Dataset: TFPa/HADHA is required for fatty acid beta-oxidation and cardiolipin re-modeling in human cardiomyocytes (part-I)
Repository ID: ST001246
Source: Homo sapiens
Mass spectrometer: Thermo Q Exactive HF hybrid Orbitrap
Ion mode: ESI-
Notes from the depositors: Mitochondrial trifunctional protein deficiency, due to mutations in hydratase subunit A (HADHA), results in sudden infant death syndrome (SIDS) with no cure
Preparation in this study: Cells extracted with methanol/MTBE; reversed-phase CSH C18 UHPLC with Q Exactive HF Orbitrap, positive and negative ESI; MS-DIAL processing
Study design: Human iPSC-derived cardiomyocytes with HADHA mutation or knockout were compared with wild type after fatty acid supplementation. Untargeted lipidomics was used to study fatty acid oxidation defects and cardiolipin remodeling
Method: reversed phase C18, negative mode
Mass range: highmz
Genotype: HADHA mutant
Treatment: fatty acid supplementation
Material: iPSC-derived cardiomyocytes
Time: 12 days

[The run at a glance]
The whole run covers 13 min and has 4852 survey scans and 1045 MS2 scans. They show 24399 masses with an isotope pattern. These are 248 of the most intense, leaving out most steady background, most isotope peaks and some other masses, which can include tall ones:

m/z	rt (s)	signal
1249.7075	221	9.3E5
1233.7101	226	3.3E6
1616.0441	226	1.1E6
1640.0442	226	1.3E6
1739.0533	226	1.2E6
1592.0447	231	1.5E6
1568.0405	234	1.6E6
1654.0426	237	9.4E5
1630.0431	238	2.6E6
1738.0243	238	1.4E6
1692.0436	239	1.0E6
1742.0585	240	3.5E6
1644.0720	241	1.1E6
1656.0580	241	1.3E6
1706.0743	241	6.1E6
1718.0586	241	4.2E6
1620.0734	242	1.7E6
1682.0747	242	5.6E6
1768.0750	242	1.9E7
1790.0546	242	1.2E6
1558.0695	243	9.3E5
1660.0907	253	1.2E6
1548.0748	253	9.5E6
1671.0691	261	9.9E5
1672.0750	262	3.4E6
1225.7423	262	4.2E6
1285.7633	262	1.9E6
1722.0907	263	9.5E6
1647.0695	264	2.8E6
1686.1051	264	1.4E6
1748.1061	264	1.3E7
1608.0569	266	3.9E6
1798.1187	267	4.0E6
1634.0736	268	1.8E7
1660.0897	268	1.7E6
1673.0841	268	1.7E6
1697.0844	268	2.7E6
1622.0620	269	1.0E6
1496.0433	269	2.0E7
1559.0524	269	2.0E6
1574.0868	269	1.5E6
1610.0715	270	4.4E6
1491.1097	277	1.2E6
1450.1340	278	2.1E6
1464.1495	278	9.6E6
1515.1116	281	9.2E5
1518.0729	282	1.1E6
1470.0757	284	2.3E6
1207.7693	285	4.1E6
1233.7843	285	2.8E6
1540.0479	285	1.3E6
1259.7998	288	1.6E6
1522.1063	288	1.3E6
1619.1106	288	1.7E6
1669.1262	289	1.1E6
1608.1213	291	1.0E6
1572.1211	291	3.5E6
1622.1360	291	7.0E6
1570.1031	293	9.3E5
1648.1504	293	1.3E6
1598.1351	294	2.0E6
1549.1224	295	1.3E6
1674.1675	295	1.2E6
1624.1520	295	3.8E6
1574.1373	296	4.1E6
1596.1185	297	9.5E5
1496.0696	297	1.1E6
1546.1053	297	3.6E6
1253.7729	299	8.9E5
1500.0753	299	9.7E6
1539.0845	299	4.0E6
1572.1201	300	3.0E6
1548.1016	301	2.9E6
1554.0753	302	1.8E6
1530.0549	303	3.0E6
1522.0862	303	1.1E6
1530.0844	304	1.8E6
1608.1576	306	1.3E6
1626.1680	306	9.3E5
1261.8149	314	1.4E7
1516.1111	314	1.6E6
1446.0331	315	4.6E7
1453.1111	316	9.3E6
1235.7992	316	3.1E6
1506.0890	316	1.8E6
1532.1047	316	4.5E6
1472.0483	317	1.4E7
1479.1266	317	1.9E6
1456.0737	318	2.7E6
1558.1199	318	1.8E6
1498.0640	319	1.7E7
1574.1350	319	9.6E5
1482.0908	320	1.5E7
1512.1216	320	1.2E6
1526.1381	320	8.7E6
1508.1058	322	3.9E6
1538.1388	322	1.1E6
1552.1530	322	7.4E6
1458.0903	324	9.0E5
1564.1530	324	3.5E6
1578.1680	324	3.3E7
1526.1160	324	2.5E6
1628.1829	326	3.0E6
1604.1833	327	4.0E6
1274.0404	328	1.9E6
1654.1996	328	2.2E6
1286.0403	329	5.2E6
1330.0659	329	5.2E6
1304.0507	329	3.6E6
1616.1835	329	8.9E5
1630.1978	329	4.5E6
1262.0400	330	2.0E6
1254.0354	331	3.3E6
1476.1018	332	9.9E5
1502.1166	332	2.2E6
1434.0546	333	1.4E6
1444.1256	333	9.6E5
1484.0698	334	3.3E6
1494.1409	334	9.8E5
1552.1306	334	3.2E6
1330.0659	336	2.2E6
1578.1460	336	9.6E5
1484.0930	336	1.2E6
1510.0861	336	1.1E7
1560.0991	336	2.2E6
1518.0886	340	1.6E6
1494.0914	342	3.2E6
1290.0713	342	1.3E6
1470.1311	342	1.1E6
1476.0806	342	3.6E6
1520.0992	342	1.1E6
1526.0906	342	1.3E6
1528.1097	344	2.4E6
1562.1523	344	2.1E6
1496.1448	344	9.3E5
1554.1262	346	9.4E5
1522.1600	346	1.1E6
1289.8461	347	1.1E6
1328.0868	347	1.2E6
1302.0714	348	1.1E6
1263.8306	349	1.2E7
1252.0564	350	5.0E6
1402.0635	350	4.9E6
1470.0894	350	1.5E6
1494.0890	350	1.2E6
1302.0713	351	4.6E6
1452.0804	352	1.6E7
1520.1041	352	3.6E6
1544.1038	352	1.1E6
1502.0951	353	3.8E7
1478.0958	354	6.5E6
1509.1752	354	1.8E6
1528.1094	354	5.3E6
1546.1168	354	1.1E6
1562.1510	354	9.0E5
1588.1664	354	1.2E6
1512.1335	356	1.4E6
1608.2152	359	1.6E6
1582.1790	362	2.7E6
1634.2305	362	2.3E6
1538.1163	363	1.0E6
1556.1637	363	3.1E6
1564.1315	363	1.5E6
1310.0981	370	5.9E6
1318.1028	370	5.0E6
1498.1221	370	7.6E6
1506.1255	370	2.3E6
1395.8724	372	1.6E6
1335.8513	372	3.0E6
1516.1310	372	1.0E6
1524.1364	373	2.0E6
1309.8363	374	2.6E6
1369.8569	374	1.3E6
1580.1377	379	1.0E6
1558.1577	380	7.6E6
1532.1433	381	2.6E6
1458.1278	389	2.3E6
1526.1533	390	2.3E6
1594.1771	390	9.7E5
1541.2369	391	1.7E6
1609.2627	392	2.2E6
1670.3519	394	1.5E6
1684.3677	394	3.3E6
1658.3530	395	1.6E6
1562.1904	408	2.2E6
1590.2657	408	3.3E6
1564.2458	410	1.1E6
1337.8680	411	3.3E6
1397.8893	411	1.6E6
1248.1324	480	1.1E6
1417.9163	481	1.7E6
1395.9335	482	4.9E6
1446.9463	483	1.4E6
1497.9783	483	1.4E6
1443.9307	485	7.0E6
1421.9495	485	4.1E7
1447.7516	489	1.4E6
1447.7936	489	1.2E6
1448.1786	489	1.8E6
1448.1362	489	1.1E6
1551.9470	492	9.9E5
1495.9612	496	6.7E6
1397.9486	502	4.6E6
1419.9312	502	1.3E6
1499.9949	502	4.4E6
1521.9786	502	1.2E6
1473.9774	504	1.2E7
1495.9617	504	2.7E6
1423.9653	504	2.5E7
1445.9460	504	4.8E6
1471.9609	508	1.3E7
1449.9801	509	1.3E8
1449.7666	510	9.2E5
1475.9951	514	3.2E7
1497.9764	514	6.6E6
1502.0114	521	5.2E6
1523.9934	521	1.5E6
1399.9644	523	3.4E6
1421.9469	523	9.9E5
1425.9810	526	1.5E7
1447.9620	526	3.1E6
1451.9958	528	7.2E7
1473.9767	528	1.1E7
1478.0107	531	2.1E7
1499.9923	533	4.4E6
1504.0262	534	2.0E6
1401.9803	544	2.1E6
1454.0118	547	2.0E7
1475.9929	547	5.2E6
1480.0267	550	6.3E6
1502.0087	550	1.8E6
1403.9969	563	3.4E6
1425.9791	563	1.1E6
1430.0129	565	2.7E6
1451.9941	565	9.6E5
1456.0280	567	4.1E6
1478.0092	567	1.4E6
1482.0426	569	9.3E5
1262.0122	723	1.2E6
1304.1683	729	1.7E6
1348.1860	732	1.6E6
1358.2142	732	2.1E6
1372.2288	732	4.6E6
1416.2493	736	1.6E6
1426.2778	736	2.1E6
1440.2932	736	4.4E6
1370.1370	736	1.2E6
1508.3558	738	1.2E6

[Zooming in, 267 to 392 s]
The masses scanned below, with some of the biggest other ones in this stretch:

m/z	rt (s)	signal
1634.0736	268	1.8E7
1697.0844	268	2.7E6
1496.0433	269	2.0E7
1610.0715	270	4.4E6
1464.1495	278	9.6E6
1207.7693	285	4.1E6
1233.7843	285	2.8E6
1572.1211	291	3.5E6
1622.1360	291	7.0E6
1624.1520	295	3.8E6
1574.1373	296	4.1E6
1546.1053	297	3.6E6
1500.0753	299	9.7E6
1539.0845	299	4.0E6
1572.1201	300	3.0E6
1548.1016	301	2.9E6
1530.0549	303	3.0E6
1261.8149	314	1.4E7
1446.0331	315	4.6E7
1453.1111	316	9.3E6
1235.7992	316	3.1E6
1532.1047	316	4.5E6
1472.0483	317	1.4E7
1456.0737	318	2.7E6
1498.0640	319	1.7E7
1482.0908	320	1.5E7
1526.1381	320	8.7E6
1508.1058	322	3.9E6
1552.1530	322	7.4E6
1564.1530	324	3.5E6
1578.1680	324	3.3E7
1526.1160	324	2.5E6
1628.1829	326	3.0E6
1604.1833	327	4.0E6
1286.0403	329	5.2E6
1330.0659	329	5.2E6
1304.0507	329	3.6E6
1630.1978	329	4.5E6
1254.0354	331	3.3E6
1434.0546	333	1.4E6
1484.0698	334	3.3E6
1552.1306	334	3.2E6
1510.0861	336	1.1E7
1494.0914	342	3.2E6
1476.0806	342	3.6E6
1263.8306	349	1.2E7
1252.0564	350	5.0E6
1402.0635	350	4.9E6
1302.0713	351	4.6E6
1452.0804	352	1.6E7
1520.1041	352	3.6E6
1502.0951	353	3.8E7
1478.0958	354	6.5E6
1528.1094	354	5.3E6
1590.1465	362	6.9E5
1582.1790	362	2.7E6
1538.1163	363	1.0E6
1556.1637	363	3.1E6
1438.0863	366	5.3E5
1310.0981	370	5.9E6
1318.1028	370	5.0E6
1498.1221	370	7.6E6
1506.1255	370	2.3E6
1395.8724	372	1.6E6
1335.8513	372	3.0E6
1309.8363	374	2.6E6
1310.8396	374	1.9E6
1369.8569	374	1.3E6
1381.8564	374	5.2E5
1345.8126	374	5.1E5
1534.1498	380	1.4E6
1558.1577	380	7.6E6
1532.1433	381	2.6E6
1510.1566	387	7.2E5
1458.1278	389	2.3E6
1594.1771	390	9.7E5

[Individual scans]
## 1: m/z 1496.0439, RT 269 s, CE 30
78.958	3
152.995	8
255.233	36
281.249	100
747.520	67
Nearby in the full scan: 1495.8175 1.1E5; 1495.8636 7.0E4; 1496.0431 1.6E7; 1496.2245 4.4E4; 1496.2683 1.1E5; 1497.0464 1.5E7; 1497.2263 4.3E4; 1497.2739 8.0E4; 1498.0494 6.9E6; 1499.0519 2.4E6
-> Ion formula C80H153O20P2-; adduct and structure open. Another ion of the same compound would help confirm this.
Annotated peaks: 255.233 C16H31O2-

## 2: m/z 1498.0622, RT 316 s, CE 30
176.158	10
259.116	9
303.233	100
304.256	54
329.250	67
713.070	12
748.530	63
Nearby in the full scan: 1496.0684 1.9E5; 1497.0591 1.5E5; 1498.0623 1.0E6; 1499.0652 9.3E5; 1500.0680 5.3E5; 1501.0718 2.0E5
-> Lipid PE O-38:6 (C43H76NO7P, [2M-H]-); chains and positions are not fixed. Another ion of the same compound would help confirm this.
Annotated peaks: 259.116 C7H19N2O8- | 303.233 C20H31O2-

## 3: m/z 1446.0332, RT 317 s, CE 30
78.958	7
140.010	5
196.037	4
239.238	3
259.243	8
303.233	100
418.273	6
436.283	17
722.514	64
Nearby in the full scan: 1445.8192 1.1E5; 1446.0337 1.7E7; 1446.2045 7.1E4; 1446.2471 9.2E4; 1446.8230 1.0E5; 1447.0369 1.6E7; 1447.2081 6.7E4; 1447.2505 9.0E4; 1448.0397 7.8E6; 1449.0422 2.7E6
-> Ion formula C82H147N2O14P2-; adduct and structure open. Likely class: Glycerophospholipids. Another ion of the same compound would help confirm this.
Annotated peaks: 196.037 C5H11NO5P- | 259.243 C19H31- | 303.233 C20H31O2- | 436.283 C21H43NO6P-

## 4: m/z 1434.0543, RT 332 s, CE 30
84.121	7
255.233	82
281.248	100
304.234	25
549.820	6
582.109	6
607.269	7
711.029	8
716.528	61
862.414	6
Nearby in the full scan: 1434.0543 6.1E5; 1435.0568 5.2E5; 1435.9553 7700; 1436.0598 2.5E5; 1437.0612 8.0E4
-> Lipid PE 34:1 (C39H76NO8P, [2M-H]-); chains and positions are not fixed. Another ion of the same compound would help confirm this.
Annotated peaks: 255.233 C16H31O2-

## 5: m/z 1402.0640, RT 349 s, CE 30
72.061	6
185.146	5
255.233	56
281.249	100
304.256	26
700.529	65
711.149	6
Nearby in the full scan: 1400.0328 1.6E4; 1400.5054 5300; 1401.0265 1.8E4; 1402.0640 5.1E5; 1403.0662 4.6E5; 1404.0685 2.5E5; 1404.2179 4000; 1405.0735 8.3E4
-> Ion formula C78H151N2O14P2-; adduct and structure open. Likely class: Glycerophospholipids. Another ion of the same compound would help confirm this.
Annotated peaks: 255.233 C16H31O2-

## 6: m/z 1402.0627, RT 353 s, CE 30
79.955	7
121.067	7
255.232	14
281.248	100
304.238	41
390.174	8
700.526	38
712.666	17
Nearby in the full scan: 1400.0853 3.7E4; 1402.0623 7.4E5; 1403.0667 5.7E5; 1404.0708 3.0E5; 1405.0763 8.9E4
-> Ion formula C78H151N2O14P2-; adduct and structure open. Likely class: Glycerophospholipids. Another ion of the same compound would help confirm this.
Annotated peaks: 121.067 C8H9O- | 255.232 C16H31O2-

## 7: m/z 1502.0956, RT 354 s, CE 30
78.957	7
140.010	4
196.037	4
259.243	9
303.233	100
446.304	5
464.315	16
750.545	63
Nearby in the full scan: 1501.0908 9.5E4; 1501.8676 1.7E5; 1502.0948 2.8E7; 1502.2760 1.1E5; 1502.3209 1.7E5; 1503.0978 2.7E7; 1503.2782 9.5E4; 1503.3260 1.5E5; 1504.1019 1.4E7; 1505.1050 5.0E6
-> Ion formula C86H155N2O14P2-; adduct and structure open. Likely class: Glycerophospholipids. Another ion of the same compound would help confirm this.
Annotated peaks: 196.037 C5H11NO5P- | 259.243 C19H31- | 303.233 C20H31O2-

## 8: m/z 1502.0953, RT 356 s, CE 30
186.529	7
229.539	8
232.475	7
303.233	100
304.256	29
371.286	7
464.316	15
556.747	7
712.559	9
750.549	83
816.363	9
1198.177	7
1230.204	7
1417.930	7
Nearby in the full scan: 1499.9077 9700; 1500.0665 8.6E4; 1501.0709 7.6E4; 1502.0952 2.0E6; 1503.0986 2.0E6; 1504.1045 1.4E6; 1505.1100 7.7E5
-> Ion formula C86H155N2O14P2-; adduct and structure open. Likely class: Glycerophospholipids. Another ion of the same compound would help confirm this.
Annotated peaks: 303.233 C20H31O2-

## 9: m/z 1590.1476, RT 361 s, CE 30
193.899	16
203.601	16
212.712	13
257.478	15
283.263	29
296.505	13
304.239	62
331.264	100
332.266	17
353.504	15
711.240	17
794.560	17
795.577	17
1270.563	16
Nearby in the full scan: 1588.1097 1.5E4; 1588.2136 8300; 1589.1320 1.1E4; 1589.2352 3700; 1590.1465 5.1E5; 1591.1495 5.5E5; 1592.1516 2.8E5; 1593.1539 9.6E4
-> Ion formula C90H163N2O16P2-; adduct and structure open. Another ion of the same compound would help confirm this.

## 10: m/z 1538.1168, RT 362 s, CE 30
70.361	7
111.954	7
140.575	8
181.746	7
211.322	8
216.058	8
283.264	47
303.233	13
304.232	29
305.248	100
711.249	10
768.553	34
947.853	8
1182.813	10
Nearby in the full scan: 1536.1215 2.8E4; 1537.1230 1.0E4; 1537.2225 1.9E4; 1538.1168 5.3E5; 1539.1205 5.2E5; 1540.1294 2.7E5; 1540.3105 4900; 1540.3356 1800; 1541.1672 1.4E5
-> Ion formula probably C86H159N2O16P2-. Likely class: Glycerophospholipids. Another ion of the same compound would help confirm this.
Annotated peaks: 283.264 C18H35O2- | 303.233 C20H31O2- | 305.248 C20H33O2-

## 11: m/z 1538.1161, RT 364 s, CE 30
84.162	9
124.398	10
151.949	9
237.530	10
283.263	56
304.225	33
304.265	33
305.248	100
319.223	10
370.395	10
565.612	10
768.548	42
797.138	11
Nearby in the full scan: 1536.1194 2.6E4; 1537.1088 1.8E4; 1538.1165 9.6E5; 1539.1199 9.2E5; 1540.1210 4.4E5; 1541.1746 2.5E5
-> Likely the lipid PE 38:3 (C43H80NO8P, [2M-H]-). Another ion of the same compound would help confirm this.
Annotated peaks: 283.263 C18H35O2- | 304.265 C20H34NO- | 305.248 C20H33O2- | 319.223 C15H31N2O5-

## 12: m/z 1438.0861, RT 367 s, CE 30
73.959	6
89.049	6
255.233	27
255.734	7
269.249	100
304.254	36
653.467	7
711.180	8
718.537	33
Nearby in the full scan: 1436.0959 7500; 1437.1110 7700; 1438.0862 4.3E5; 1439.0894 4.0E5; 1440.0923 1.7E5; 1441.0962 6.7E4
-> Likely the lipid PE 34:0 (C39H78NO8P, [2M-H]-). Another ion of the same compound would help confirm this.
Annotated peaks: 255.233 C16H31O2- | 269.249 C17H33O2-

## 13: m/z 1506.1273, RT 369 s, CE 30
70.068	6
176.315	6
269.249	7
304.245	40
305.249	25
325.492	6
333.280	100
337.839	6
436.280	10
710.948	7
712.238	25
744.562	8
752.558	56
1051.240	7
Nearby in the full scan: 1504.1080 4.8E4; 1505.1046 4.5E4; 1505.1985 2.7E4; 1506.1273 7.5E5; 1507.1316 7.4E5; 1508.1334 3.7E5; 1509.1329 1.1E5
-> Ion formula C86H159N2O14P2-; adduct and structure open. Likely class: Glycerophospholipids. Another ion of the same compound would help confirm this.
Annotated peaks: 269.249 C17H33O2- | 305.249 C20H33O2- | 333.280 C22H37O2-

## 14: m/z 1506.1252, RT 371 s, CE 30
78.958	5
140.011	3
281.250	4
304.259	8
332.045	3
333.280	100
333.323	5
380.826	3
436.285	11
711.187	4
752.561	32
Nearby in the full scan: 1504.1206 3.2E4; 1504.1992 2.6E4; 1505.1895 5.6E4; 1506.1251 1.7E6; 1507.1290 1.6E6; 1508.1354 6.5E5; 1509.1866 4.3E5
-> Likely the lipid PE O-38:4 (C43H80NO7P, [2M-H]-). Another ion of the same compound would help confirm this.
Annotated peaks: 333.280 C22H37O2-

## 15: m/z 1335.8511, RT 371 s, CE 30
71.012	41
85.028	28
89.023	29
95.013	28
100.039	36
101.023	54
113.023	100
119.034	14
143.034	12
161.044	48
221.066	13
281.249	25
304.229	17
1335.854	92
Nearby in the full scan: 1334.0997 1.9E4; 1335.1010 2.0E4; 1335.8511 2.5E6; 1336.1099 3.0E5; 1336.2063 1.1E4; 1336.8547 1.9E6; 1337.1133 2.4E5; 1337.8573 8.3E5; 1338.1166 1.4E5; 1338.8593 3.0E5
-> Ion formula probably C68H123N2O23-.

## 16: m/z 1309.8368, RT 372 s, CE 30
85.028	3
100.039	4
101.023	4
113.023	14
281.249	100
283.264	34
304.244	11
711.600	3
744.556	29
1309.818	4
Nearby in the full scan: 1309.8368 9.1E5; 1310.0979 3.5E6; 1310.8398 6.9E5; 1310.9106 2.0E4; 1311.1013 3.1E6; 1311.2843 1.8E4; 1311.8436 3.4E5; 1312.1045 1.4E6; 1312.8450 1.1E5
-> Ion formula probably C66H121N2O23-. The spectrum may be mixed.
Annotated peaks: 283.264 C18H35O2-

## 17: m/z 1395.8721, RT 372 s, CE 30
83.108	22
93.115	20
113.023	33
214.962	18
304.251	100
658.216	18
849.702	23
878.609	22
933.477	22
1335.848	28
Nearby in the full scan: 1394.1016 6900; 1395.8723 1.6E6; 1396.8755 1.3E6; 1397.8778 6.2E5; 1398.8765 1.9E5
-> Appears at about the same time as scan 15, and together they fit one molecule, C68H124N2O23, as [M-H]- there and [M+CH3COO]- here. That would make the ion C70H127N2O25-.
Annotated peaks: 304.251 C19H32N2O-• | 1335.848 C68H123N2O23- loss of C2H4O2

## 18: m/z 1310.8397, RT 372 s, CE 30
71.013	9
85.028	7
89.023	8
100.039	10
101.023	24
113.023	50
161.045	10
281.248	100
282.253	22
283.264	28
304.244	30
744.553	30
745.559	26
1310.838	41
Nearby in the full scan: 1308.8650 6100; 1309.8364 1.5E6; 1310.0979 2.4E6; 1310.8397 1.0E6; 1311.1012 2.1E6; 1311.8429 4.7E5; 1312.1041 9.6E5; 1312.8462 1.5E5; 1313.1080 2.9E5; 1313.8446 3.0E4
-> Ion formula probably C66H121N2O23-. The selected precursor is its M+1 isotope peak. The spectrum may be mixed.

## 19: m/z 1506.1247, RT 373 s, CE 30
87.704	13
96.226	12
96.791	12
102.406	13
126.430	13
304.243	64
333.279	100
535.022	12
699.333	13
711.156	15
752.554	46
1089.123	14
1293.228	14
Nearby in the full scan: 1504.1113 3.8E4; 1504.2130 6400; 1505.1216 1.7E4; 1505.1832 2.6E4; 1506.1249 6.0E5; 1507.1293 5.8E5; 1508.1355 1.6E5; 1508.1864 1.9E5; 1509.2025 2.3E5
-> Ion formula probably C86H159N2O14P2-. Another ion of the same compound would help confirm this.

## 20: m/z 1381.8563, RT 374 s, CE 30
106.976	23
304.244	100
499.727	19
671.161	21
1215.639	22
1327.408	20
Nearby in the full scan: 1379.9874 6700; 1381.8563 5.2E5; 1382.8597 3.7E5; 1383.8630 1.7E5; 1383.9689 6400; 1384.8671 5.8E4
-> Appears at about the same time as scan 15, and the two masses fit one molecule, C68H124N2O23, as [M-H]- there and [M+HCOO]- here. The ion is then C69H125N2O25-.

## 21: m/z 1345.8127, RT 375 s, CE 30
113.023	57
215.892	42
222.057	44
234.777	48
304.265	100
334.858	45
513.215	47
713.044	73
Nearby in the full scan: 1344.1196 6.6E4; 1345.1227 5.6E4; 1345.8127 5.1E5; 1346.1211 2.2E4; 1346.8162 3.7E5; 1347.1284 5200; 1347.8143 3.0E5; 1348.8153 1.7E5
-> Elutes with scan 16, and together they fit one molecule, C66H122N2O23, as [M-H]- there and [M+Cl]- here. The ion is then C66H122ClN2O23-.

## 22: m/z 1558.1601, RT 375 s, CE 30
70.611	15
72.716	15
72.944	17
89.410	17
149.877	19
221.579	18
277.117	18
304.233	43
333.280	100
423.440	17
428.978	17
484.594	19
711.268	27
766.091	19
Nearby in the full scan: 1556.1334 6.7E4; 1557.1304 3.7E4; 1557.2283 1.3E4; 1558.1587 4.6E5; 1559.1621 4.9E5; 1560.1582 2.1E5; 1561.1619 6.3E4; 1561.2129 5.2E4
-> Ion formula probably C90H163N2O14P2-. Another ion of the same compound would help confirm this. Some main peaks are unassigned, so the spectrum may be mixed.

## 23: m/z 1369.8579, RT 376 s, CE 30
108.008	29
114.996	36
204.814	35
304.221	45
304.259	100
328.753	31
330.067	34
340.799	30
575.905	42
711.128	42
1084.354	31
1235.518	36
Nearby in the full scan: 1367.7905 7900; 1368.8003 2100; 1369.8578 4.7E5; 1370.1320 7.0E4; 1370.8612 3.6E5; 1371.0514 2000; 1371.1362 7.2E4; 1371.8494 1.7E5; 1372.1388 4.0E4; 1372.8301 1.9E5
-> Appears at about the same time as scan 16, and the two masses fit one molecule, C66H122N2O23, as [M-H]- there and [M+CH3COO]- here. That would make the ion C68H125N2O25-.

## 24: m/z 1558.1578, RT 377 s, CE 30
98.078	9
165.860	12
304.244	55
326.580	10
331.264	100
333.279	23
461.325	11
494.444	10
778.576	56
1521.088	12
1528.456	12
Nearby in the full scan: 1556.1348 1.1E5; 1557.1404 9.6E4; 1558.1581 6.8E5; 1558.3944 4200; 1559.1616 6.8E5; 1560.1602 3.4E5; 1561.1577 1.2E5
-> Ion formula probably C90H163N2O14P2-. Another ion of the same compound would help confirm this.

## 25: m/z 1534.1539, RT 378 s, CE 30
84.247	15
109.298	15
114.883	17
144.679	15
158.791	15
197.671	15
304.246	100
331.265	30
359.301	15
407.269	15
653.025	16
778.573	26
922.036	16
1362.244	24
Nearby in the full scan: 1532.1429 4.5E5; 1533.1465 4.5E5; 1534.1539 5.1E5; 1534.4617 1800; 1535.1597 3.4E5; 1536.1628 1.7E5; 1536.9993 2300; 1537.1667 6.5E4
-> Ion formula probably C88H163N2O14P2-. Another ion of the same compound would help confirm this. Some main peaks are unassigned, so the spectrum may be mixed.

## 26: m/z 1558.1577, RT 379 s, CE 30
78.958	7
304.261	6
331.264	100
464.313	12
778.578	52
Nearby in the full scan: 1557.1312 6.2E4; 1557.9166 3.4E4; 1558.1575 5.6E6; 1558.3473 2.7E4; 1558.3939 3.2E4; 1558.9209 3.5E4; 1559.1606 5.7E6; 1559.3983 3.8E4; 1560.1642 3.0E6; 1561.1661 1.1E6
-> Tentatively the lipid PE O-40:5 (C45H82NO7P, [2M-H]-). Another ion of the same compound would help confirm this.
Annotated peaks: 331.264 C22H35O2- | 464.313 C23H47NO6P-

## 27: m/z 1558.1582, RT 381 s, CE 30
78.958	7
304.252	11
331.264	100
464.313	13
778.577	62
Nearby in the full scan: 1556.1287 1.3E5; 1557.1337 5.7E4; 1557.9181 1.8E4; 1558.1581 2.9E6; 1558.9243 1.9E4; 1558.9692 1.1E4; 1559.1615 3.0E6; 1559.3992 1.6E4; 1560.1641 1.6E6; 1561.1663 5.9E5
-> Ion formula probably C90H163N2O14P2-. Another ion of the same compound would help confirm this.
Annotated peaks: 331.264 C22H35O2- | 464.313 C23H47NO6P-

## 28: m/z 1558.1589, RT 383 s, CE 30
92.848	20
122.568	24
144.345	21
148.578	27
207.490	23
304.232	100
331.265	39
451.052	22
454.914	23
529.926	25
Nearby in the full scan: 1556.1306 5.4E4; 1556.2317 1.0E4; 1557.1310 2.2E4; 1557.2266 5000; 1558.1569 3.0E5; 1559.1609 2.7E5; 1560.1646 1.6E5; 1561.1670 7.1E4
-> Ion formula probably C90H163N2O14P2-. Another ion of the same compound would help confirm this. Some main peaks are unassigned, so the spectrum may be mixed.

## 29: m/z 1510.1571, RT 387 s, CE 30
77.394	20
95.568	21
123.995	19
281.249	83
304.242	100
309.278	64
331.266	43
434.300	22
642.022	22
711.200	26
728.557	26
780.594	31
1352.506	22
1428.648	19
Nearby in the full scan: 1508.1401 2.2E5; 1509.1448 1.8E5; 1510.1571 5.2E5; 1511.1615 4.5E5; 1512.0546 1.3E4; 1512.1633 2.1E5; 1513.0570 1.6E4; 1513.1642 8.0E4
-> Ion formula probably C86H163N2O14P2-. Another ion of the same compound would help confirm this.

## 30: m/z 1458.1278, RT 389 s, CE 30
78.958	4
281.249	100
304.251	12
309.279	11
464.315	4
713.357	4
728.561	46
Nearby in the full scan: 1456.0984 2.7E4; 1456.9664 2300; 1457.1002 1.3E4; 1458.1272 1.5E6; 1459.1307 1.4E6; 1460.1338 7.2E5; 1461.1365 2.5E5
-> Ion formula C82H159N2O14P2-; adduct and structure open. Likely class: Glycerophospholipids. Another ion of the same compound would help confirm this.
Annotated peaks: 304.251 C19H32N2O-• | 309.279 C20H37O2-

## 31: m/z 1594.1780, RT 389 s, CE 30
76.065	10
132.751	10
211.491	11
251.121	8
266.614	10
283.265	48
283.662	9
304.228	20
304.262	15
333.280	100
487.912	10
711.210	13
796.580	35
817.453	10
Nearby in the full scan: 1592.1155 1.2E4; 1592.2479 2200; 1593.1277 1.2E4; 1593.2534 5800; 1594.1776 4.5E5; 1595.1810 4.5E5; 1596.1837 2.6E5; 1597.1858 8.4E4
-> Likely the lipid PE 40:3 (C45H84NO8P, [2M-H]-). Another ion of the same compound would help confirm this.
Annotated peaks: 283.265 C18H35O2- | 304.228 C19H30NO2- | 333.280 C22H37O2-

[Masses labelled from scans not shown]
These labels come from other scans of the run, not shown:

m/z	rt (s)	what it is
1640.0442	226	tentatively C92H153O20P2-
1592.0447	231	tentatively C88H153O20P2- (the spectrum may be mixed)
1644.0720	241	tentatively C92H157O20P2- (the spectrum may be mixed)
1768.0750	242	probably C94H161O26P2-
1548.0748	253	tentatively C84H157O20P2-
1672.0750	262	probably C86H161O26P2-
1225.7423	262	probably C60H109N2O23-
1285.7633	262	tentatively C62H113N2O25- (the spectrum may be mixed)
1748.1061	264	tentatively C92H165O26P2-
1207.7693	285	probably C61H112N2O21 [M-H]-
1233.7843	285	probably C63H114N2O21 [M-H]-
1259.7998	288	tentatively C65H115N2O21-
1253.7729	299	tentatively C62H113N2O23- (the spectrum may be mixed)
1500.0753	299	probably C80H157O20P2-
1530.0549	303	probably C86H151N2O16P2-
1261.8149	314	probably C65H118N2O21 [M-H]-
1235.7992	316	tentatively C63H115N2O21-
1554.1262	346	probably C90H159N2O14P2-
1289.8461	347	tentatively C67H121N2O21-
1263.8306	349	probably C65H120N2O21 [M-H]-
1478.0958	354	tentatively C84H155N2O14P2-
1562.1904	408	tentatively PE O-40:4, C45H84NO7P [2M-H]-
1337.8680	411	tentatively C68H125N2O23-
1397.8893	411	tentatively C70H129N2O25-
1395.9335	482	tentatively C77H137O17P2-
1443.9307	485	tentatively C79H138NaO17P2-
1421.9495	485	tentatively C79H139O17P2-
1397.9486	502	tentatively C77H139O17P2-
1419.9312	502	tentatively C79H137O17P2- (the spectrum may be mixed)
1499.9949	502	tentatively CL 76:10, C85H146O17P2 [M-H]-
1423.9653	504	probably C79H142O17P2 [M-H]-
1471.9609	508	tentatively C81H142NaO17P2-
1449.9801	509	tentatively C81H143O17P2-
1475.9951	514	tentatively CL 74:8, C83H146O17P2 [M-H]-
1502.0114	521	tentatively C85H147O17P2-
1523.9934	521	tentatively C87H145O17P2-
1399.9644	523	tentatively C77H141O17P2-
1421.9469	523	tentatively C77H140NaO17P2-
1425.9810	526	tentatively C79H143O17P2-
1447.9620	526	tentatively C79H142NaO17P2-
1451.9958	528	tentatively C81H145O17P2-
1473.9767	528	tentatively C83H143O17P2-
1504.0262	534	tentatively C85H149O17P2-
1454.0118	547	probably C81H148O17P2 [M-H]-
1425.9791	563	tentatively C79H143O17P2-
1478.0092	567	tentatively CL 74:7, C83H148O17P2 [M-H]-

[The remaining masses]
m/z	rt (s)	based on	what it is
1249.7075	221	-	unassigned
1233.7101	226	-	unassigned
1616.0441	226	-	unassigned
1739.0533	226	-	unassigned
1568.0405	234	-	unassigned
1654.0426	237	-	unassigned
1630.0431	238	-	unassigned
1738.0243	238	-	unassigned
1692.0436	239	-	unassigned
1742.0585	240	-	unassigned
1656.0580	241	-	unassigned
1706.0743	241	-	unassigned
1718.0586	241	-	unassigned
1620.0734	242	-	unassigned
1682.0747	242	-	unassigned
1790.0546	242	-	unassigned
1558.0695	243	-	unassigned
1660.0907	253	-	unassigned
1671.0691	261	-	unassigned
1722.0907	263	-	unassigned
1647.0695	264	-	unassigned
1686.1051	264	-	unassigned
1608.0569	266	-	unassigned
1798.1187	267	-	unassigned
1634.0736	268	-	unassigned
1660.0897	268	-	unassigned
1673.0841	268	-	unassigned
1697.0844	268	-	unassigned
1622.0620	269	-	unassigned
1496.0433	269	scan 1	probably C80H153O20P2-
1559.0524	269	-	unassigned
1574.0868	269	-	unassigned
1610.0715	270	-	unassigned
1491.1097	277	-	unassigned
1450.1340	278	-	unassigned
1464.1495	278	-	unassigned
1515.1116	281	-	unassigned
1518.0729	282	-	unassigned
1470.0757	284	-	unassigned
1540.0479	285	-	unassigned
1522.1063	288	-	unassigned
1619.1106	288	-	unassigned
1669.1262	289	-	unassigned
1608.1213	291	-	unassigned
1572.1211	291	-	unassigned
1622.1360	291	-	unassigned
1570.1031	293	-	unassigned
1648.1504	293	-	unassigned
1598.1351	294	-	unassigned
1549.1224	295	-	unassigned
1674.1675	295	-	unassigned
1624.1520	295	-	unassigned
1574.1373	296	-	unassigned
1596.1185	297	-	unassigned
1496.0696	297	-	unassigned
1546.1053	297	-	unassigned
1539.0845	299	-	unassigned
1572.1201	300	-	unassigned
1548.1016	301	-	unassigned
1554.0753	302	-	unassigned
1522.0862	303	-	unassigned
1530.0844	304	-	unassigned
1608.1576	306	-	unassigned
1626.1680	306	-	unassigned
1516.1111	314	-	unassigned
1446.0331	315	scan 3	probably C82H147N2O14P2-
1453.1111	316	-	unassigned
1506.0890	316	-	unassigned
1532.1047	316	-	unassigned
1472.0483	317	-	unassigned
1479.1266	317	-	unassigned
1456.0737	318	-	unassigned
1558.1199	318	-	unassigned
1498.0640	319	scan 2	likely PE O-38:6, C43H76NO7P [2M-H]-
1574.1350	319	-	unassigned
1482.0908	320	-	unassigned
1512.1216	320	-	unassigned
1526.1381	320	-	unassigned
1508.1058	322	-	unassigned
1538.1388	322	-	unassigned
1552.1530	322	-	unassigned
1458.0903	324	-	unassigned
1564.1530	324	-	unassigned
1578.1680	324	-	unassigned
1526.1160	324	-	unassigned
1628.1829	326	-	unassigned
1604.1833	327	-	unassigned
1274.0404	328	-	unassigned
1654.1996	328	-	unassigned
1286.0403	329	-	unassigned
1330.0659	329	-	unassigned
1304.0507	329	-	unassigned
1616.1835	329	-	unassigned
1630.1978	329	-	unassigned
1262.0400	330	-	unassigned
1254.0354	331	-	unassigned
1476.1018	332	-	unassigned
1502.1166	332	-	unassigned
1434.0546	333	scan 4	likely PE 34:1, C39H76NO8P [2M-H]-
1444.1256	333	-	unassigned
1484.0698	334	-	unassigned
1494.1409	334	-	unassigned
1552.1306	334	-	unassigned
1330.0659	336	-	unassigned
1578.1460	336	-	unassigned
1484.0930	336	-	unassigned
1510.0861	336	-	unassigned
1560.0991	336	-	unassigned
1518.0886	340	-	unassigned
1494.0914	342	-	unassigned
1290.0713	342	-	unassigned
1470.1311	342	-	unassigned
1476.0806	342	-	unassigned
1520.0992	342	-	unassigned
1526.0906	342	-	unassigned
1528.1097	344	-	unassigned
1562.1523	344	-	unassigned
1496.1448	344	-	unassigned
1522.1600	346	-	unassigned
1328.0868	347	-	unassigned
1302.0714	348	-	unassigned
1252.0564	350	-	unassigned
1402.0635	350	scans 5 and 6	probably C78H151N2O14P2-
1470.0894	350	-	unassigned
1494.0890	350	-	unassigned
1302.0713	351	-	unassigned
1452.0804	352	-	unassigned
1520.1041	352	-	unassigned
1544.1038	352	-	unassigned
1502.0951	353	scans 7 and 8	probably C86H155N2O14P2-
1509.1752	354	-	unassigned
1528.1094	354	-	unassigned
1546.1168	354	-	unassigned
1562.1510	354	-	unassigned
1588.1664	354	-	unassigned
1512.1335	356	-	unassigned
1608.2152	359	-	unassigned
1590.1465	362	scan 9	probably C90H163N2O16P2-
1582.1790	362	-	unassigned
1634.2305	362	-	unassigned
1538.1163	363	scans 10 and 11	likely PE 38:3, C43H80NO8P [2M-H]-
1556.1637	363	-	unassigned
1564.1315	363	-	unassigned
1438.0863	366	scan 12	likely PE 34:0, C39H78NO8P [2M-H]-
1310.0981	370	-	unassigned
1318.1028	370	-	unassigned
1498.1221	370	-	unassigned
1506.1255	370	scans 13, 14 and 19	likely PE O-38:4, C43H80NO7P [2M-H]-
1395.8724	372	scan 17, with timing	probably [M+CH3COO]- of the molecule that gives 1335.8513 (tentatively C68H124N2O23)
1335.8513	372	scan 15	tentatively C68H123N2O23-, which with 1381.8564 and 1395.8724 fits [M-H]- of C68H124N2O23
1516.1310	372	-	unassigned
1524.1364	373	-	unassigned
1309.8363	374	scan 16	tentatively C66H121N2O23- (the spectrum may be mixed), which with 1369.8569 and 1345.8126 fits [M-H]- of C66H122N2O23
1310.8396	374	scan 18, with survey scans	probably an isotope peak of 1309.8363
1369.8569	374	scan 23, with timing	probably [M+CH3COO]- of the molecule that gives 1309.8363 (tentatively C66H122N2O23)
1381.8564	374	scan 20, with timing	probably [M+HCOO]- of the molecule that gives 1335.8513 (tentatively C68H124N2O23)
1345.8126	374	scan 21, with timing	probably [M+Cl]- of the molecule that gives 1309.8363 (tentatively C66H122N2O23)
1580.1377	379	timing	probably [2M+Na-2H]- of the molecule that gives 1558.1577 (tentatively PE O-40:5)
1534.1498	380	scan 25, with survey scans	probably an isotope peak of 1532.1433, and not the ion that its scan alone suggests
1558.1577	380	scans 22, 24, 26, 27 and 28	tentatively PE O-40:5, C45H82NO7P [2M-H]-
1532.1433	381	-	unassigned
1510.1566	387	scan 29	tentatively C86H163N2O14P2-
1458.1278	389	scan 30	probably C82H159N2O14P2-
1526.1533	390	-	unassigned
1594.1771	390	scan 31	likely PE 40:3, C45H84NO8P [2M-H]-
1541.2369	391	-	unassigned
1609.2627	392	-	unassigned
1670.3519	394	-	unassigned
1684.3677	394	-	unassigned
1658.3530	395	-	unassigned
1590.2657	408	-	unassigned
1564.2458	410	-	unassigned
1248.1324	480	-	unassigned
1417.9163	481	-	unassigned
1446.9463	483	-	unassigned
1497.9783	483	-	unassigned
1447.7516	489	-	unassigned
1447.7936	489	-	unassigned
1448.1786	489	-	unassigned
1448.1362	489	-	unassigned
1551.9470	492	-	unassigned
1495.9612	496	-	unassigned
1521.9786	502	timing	probably [M+Na-2H]- of the molecule that gives 1499.9949 (tentatively CL 76:10)
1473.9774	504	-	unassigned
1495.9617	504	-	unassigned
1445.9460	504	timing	probably [M+Na-2H]- of the molecule that gives 1423.9653 (C79H142O17P2)
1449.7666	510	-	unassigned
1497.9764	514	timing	probably [M+Na-2H]- of the molecule that gives 1475.9951 (tentatively CL 74:8)
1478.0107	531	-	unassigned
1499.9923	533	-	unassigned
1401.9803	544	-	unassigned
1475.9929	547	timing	probably [M+Na-2H]- of the molecule that gives 1454.0118 (C81H148O17P2)
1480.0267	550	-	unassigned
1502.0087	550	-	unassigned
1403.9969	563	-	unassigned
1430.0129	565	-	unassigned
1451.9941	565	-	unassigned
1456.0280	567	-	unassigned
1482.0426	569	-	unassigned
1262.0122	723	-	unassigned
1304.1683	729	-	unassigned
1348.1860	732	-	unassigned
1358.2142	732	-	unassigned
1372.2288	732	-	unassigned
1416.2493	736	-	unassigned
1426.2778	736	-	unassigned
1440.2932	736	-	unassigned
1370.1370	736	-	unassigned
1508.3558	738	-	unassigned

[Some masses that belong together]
- At 372 s, 3 masses probably come from one molecule, C68H124N2O23: 1335.8513 [M-H]-, 1381.8564 [M+HCOO]- and 1395.8724 [M+CH3COO]-.
- At 374 s, 3 masses probably come from one molecule, C66H122N2O23: 1309.8363 [M-H]-, 1369.8569 [M+CH3COO]- and 1345.8126 [M+Cl]-.
- At 380 s, 2 masses probably come from one molecule, tentatively PE O-40:5 (C45H82NO7P): 1558.1577 [2M-H]- and 1580.1377 [2M+Na-2H]-.
- At 502 s, 2 masses probably come from one molecule, tentatively CL 76:10 (C85H146O17P2): 1499.9949 [M-H]- and 1521.9786 [M+Na-2H]-.
- At 504 s, 2 masses probably come from one molecule, C79H142O17P2: 1423.9653 [M-H]- and 1445.9460 [M+Na-2H]-.
- At 514 s, 2 masses probably come from one molecule, tentatively CL 74:8 (C83H146O17P2): 1475.9951 [M-H]- and 1497.9764 [M+Na-2H]-.
- At 547 s, 2 masses probably come from one molecule, C81H148O17P2: 1454.0118 [M-H]- and 1475.9929 [M+Na-2H]-.